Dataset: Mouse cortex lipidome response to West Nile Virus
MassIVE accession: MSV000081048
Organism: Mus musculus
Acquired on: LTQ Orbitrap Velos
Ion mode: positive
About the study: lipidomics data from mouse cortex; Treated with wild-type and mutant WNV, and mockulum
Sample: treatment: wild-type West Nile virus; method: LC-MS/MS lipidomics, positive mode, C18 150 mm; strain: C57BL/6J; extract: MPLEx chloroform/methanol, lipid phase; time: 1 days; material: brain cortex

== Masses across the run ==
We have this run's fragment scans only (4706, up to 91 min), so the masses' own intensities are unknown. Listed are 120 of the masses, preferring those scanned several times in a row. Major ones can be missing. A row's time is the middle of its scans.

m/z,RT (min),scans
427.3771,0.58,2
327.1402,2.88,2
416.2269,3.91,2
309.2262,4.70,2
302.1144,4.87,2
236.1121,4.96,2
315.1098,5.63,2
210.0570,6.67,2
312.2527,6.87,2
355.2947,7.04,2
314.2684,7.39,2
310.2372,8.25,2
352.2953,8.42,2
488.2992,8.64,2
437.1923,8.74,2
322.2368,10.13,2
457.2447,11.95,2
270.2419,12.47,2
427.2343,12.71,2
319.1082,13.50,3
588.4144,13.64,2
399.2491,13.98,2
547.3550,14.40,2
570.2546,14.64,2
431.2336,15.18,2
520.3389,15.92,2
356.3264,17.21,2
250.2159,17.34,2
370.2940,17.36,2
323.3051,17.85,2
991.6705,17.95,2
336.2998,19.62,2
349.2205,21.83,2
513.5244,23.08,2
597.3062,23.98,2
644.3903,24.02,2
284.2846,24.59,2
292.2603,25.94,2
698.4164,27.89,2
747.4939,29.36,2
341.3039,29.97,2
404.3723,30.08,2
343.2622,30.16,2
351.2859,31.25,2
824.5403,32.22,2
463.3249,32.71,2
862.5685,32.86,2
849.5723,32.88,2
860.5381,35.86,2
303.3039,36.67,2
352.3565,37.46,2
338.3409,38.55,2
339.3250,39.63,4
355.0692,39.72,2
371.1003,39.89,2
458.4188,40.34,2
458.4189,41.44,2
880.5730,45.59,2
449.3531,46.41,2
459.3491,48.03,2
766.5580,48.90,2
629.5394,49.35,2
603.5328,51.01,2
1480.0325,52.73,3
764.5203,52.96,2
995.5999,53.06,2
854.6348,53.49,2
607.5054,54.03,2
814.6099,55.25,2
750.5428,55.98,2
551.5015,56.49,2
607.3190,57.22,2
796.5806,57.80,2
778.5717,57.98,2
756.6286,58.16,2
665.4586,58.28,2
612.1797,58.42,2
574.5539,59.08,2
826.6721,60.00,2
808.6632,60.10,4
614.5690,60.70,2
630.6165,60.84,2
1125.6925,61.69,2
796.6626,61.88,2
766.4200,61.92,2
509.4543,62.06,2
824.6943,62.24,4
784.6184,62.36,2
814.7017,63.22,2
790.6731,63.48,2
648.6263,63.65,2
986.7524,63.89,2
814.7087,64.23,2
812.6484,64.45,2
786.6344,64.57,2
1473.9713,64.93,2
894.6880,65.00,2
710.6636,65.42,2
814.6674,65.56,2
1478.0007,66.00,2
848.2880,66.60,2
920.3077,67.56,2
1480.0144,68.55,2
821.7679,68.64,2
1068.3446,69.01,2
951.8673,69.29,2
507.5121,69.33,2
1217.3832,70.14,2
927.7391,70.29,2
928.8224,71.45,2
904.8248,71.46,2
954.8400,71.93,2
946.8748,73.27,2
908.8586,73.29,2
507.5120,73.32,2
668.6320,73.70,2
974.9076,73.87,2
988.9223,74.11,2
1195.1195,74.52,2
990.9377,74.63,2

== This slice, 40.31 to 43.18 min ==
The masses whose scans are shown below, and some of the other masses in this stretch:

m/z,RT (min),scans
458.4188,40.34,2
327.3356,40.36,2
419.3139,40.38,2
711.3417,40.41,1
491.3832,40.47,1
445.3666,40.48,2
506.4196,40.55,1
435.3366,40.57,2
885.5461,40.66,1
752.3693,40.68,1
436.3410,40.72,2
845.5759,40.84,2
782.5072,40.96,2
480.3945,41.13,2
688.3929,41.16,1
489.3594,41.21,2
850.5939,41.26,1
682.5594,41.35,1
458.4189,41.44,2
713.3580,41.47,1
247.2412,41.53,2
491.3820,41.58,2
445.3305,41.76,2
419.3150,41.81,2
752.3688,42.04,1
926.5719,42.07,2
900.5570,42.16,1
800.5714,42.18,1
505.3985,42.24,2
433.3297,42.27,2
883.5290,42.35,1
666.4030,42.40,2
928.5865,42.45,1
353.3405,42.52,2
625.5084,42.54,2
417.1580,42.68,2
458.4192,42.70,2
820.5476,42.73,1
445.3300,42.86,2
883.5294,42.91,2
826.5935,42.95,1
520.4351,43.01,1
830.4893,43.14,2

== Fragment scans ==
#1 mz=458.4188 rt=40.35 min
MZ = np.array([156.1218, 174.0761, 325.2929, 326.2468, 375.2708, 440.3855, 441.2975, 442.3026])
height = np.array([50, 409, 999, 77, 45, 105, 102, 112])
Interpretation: Composition C27H56NO4+; not identified further. This scan alone may not settle the call.

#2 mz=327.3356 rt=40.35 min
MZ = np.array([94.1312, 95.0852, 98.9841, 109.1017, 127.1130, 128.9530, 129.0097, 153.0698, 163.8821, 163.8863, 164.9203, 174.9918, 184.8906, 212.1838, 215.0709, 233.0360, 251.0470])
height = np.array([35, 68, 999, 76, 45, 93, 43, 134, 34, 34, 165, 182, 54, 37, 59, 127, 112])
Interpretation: By mass alone: 109.1017 C8H13+, 95.0852 C7H11+. No formula scored well. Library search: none.

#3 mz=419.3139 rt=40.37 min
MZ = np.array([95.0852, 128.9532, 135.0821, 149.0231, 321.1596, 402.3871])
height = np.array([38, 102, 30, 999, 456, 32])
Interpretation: Likely formula C26H42O4 ([M+H]+, ion C26H43O4+). Class: Benzene and substituted derivatives.
Peak assignments: 149.0231 C8H5O3+
Structure candidates for C26H42O4 [M+H]+, most likely first: Diisononyl phthalate, CC(C)CCCCCCOC(=O)c1ccccc1C(=O)OCCCCCCC(C)C (27%); Octyl decyl phthalate, CCCCCCCCCCOC(=O)c1ccccc1C(=O)OCCCCCCCC (7%); 2-(16-methylheptadecoxycarbonyl)benzoic acid, CC(C)CCCCCCCCCCCCCCCOC(=O)c1ccccc1C(=O)O (5%); Dinonyl phthalate, CCCCCCCCCOC(=O)c1ccccc1C(=O)OCCCCCCCCC (5%); 2-octadecoxycarbonylbenzoic acid, CCCCCCCCCCCCCCCCCCOC(=O)c1ccccc1C(=O)O (5%); something else (51%)

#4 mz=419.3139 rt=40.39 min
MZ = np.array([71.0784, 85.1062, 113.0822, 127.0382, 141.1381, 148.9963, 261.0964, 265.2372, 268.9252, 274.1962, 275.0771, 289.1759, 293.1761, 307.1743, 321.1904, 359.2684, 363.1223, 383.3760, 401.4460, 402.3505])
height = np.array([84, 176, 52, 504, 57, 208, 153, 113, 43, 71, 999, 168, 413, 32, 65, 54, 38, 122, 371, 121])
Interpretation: Ion formula probably C26H43O4+. This scan alone may not settle the call. Some main peaks are unassigned, so the spectrum may be mixed.

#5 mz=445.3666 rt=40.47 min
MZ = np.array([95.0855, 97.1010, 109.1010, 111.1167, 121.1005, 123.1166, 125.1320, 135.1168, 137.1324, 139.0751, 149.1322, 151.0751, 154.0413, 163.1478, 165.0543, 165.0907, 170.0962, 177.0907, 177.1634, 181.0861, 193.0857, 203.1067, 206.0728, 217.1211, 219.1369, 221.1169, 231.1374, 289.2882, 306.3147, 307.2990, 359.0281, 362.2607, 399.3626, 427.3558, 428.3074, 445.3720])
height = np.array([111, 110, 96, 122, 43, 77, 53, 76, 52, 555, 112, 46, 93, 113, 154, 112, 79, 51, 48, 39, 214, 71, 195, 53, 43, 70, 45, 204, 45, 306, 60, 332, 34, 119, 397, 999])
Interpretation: Losses from the precursor: H2O to 427.3558. By mass alone: 170.0962 C12H12N+, 163.1478 C12H19+, 149.1322 C11H17+, 137.1324 C10H17+, 135.1168 C10H15+, 125.1320 C9H17+, 123.1166 C9H15+, 121.1005 C9H13+, 111.1167 C8H15+, 109.1010 C8H13+, 97.1010 C7H13+, 95.0855 C7H11+. No formula scored well. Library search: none.

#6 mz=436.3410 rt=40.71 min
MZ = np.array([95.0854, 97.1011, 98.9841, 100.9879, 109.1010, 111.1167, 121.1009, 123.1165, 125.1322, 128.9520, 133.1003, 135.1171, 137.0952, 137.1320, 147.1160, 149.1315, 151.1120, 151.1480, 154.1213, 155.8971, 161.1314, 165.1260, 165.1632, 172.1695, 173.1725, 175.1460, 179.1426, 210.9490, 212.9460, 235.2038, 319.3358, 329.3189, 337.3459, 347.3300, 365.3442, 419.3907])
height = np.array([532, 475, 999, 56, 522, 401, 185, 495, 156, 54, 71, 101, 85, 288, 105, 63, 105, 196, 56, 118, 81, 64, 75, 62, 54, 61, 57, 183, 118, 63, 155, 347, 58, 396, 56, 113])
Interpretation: Ion formula probably C26H46NO4+. This scan alone may not settle the call.
Peak assignments: 95.0854 C7H11+; 97.1011 C7H13+; 109.1010 C8H13+; 111.1167 C8H15+; 121.1009 C9H13+; 123.1165 C9H15+; 125.1322 C9H17+; 133.1003 C10H13+; 135.1171 C10H15+; 137.0952 C9H13O+; 137.1320 C10H17+; 147.1160 C11H15+; 149.1315 C11H17+; 151.1120 C10H15O+; 151.1480 C11H19+; 165.1632 C12H21+; 172.1695 C10H22NO+; 179.1426 C12H19O+; 319.3358 C23H43+ (loss of C3H3NO4); 329.3189 C24H41+ (loss of C2H5NO4); 337.3459 C23H45O+ (loss of C3HNO3); 347.3300 C24H43O+ (loss of C2H3NO3)
Structure candidates for C26H42O4 [M+NH4]+, most likely first: Maxacalcitol, C=C1C(=CC=C2CCCC3(C)C2CCC3C(C)OCCC(C)(C)O)CC(O)CC1O (21%); something else (79%)

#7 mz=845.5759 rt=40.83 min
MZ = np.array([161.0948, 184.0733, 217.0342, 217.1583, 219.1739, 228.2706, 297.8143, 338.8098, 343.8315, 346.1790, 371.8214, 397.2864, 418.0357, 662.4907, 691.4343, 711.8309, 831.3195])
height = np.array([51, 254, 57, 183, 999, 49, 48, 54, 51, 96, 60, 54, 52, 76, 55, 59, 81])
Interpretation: A weak lead: PC 40:9, C48H78NO8P, [M+NH4]+. This scan alone may not settle the call.
Peak assignments: 184.0733 C5H15NO4P+; 217.1583 C15H21O+; 219.1739 C15H23O+; 691.4343 C39H64O8P+ (loss of C9H18N2)

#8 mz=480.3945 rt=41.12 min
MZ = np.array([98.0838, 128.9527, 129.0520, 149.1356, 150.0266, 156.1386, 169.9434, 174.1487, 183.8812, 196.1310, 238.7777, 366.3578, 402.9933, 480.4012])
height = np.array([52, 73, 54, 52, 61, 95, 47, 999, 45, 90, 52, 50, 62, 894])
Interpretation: By mass alone: 174.1487 C9H20NO2+, 156.1386 C9H18NO+. No formula scored well. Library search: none.

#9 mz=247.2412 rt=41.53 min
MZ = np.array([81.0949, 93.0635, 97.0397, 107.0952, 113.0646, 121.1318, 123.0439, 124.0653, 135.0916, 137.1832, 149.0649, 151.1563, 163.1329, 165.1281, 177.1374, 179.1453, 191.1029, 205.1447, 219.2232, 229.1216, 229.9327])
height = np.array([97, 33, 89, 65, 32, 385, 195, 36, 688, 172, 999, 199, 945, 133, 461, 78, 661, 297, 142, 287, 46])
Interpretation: Composition C18H31+; not identified further. This scan alone may not settle the call. Some main peaks are unassigned, so the spectrum may be mixed.

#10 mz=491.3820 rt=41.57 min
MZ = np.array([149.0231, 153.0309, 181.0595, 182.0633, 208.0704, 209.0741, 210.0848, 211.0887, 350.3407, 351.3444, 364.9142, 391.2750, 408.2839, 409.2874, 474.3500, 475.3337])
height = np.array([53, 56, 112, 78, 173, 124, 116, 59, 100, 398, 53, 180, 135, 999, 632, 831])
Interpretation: Ion formula probably C29H51N2O4+. This scan alone may not settle the call. Some main peaks are unassigned, so the spectrum may be mixed.

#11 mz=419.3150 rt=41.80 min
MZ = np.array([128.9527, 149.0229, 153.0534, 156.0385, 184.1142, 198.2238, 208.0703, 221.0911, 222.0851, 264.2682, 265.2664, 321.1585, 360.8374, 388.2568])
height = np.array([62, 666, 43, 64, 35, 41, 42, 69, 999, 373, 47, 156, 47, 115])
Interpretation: Ion formula probably C26H43O4+. This scan alone may not settle the call.

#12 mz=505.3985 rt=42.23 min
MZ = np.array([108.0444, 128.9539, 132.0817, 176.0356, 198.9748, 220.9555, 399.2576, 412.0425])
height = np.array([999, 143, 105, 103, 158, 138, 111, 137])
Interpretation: By mass alone: 108.0444 C6H6NO+. Candidate ion formulas, none certain: C30H53N2O4+ 0.08. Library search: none.

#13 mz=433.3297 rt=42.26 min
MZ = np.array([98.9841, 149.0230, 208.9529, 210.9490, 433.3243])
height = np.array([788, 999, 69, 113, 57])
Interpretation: Ion formula probably C27H45O4+.
Peak assignments: 149.0230 C8H5O3+
Structure candidates for C27H44O4 [M+H]+, most likely first: 2-O-decyl 1-O-nonyl benzene-1,2-dicarboxylate, CCCCCCCCCCOC(=O)c1ccccc1C(=O)OCCCCCCCCC (16%); something else (84%)

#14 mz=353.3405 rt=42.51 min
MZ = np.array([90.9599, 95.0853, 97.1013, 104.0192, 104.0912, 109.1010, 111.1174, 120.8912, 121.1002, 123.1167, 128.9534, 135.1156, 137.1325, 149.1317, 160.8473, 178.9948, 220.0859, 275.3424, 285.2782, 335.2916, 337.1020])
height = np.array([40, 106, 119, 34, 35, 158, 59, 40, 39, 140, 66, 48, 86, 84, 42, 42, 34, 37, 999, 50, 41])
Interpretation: Likely formula C23H44O2 ([M+H]+, ion C23H45O2+).
Peak assignments: 95.0853 C7H11+; 97.1013 C7H13+; 109.1010 C8H13+; 111.1174 C8H15+; 123.1167 C9H15+; 137.1325 C10H17+; 149.1317 C11H17+; 285.2782 C18H37O2+ (loss of C5H8)

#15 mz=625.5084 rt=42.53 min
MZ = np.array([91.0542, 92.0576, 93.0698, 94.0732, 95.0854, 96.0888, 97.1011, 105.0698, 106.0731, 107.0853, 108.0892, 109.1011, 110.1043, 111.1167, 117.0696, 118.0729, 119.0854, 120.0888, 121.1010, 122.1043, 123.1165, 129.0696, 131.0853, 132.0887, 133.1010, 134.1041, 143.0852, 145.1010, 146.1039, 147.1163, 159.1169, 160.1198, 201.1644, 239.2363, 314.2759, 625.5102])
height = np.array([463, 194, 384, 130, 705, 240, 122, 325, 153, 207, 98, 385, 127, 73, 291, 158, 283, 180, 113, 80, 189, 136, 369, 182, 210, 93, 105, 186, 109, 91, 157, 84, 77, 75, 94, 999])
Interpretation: By mass alone: 159.1169 C12H15+, 147.1163 C11H15+, 145.1010 C11H13+, 143.0852 C11H11+, 133.1010 C10H13+, 131.0853 C10H11+, 129.0696 C10H9+, 123.1165 C9H15+, 121.1010 C9H13+, 119.0854 C9H11+, 117.0696 C9H9+, 111.1167 C8H15+, 109.1011 C8H13+, 107.0853 C8H11+, 105.0698 C8H9+, 97.1011 C7H13+, 95.0854 C7H11+, 93.0698 C7H9+, 91.0542 C7H7+. Possible markers: 91.0542 (benzyl or tropylium). No formula scored well. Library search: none.

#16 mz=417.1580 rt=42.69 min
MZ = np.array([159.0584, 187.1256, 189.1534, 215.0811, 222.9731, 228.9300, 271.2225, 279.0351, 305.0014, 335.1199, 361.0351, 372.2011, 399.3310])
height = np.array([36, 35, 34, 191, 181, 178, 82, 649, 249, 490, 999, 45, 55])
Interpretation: Ion formula probably C19H31O6P2+. This scan alone may not settle the call. Some main peaks are unassigned, so the spectrum may be mixed.

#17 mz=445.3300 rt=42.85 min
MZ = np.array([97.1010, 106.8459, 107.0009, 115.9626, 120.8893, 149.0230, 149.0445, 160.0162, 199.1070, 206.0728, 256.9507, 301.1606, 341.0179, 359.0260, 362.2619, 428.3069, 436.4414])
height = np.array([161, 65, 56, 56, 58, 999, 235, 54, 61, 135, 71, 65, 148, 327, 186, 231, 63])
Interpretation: Ion formula probably C28H45O4+. This scan alone may not settle the call.

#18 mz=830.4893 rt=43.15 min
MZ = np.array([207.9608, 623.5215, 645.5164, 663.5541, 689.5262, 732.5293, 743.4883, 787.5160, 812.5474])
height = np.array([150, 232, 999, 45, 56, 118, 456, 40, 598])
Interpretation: Ion formula probably C44H74NNaO10P+. This scan alone may not settle the call.

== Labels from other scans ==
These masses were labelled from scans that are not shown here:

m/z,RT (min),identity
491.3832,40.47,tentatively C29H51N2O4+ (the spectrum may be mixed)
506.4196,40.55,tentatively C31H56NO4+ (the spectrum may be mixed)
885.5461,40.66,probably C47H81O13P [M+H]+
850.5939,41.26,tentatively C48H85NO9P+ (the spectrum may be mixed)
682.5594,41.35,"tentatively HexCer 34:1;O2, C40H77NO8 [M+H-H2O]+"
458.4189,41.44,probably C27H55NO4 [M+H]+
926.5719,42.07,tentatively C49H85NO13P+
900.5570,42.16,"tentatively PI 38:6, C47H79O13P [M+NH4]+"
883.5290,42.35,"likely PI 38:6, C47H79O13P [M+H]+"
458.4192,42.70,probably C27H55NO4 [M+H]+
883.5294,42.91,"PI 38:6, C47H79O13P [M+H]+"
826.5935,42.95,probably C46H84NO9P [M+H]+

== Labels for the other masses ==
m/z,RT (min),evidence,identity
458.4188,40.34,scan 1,probably C27H56NO4+
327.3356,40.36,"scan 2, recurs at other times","no label (perhaps background, or a peak's tail)"
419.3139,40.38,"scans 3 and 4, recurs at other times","probably C26H42O4 [M+H]+ (perhaps background, or a peak's tail)"
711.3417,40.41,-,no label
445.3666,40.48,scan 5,no label
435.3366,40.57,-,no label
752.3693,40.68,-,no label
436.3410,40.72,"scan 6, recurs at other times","tentatively C26H46NO4+ (perhaps background, or a peak's tail)"
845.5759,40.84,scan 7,"tentatively PC 40:9, C48H78NO8P [M+NH4]+"
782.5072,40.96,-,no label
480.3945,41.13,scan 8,no label
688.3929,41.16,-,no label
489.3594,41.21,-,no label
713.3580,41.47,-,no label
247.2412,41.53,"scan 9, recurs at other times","probably C18H31+ (the spectrum may be mixed) (perhaps background, or a peak's tail)"
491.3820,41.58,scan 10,tentatively C29H51N2O4+ (the spectrum may be mixed)
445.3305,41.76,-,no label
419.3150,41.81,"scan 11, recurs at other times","tentatively C26H43O4+ (perhaps background, or a peak's tail)"
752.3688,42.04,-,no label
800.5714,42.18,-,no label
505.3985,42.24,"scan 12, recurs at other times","no label (perhaps background, or a peak's tail)"
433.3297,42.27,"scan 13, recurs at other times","tentatively C27H45O4+ (perhaps background, or a peak's tail)"
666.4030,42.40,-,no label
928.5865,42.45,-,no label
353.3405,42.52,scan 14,probably C23H44O2 [M+H]+
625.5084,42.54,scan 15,no label
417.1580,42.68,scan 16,tentatively C19H31O6P2+ (the spectrum may be mixed)
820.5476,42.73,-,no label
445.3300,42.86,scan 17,tentatively C28H45O4+
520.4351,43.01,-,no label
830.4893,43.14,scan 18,tentatively C44H74NNaO10P+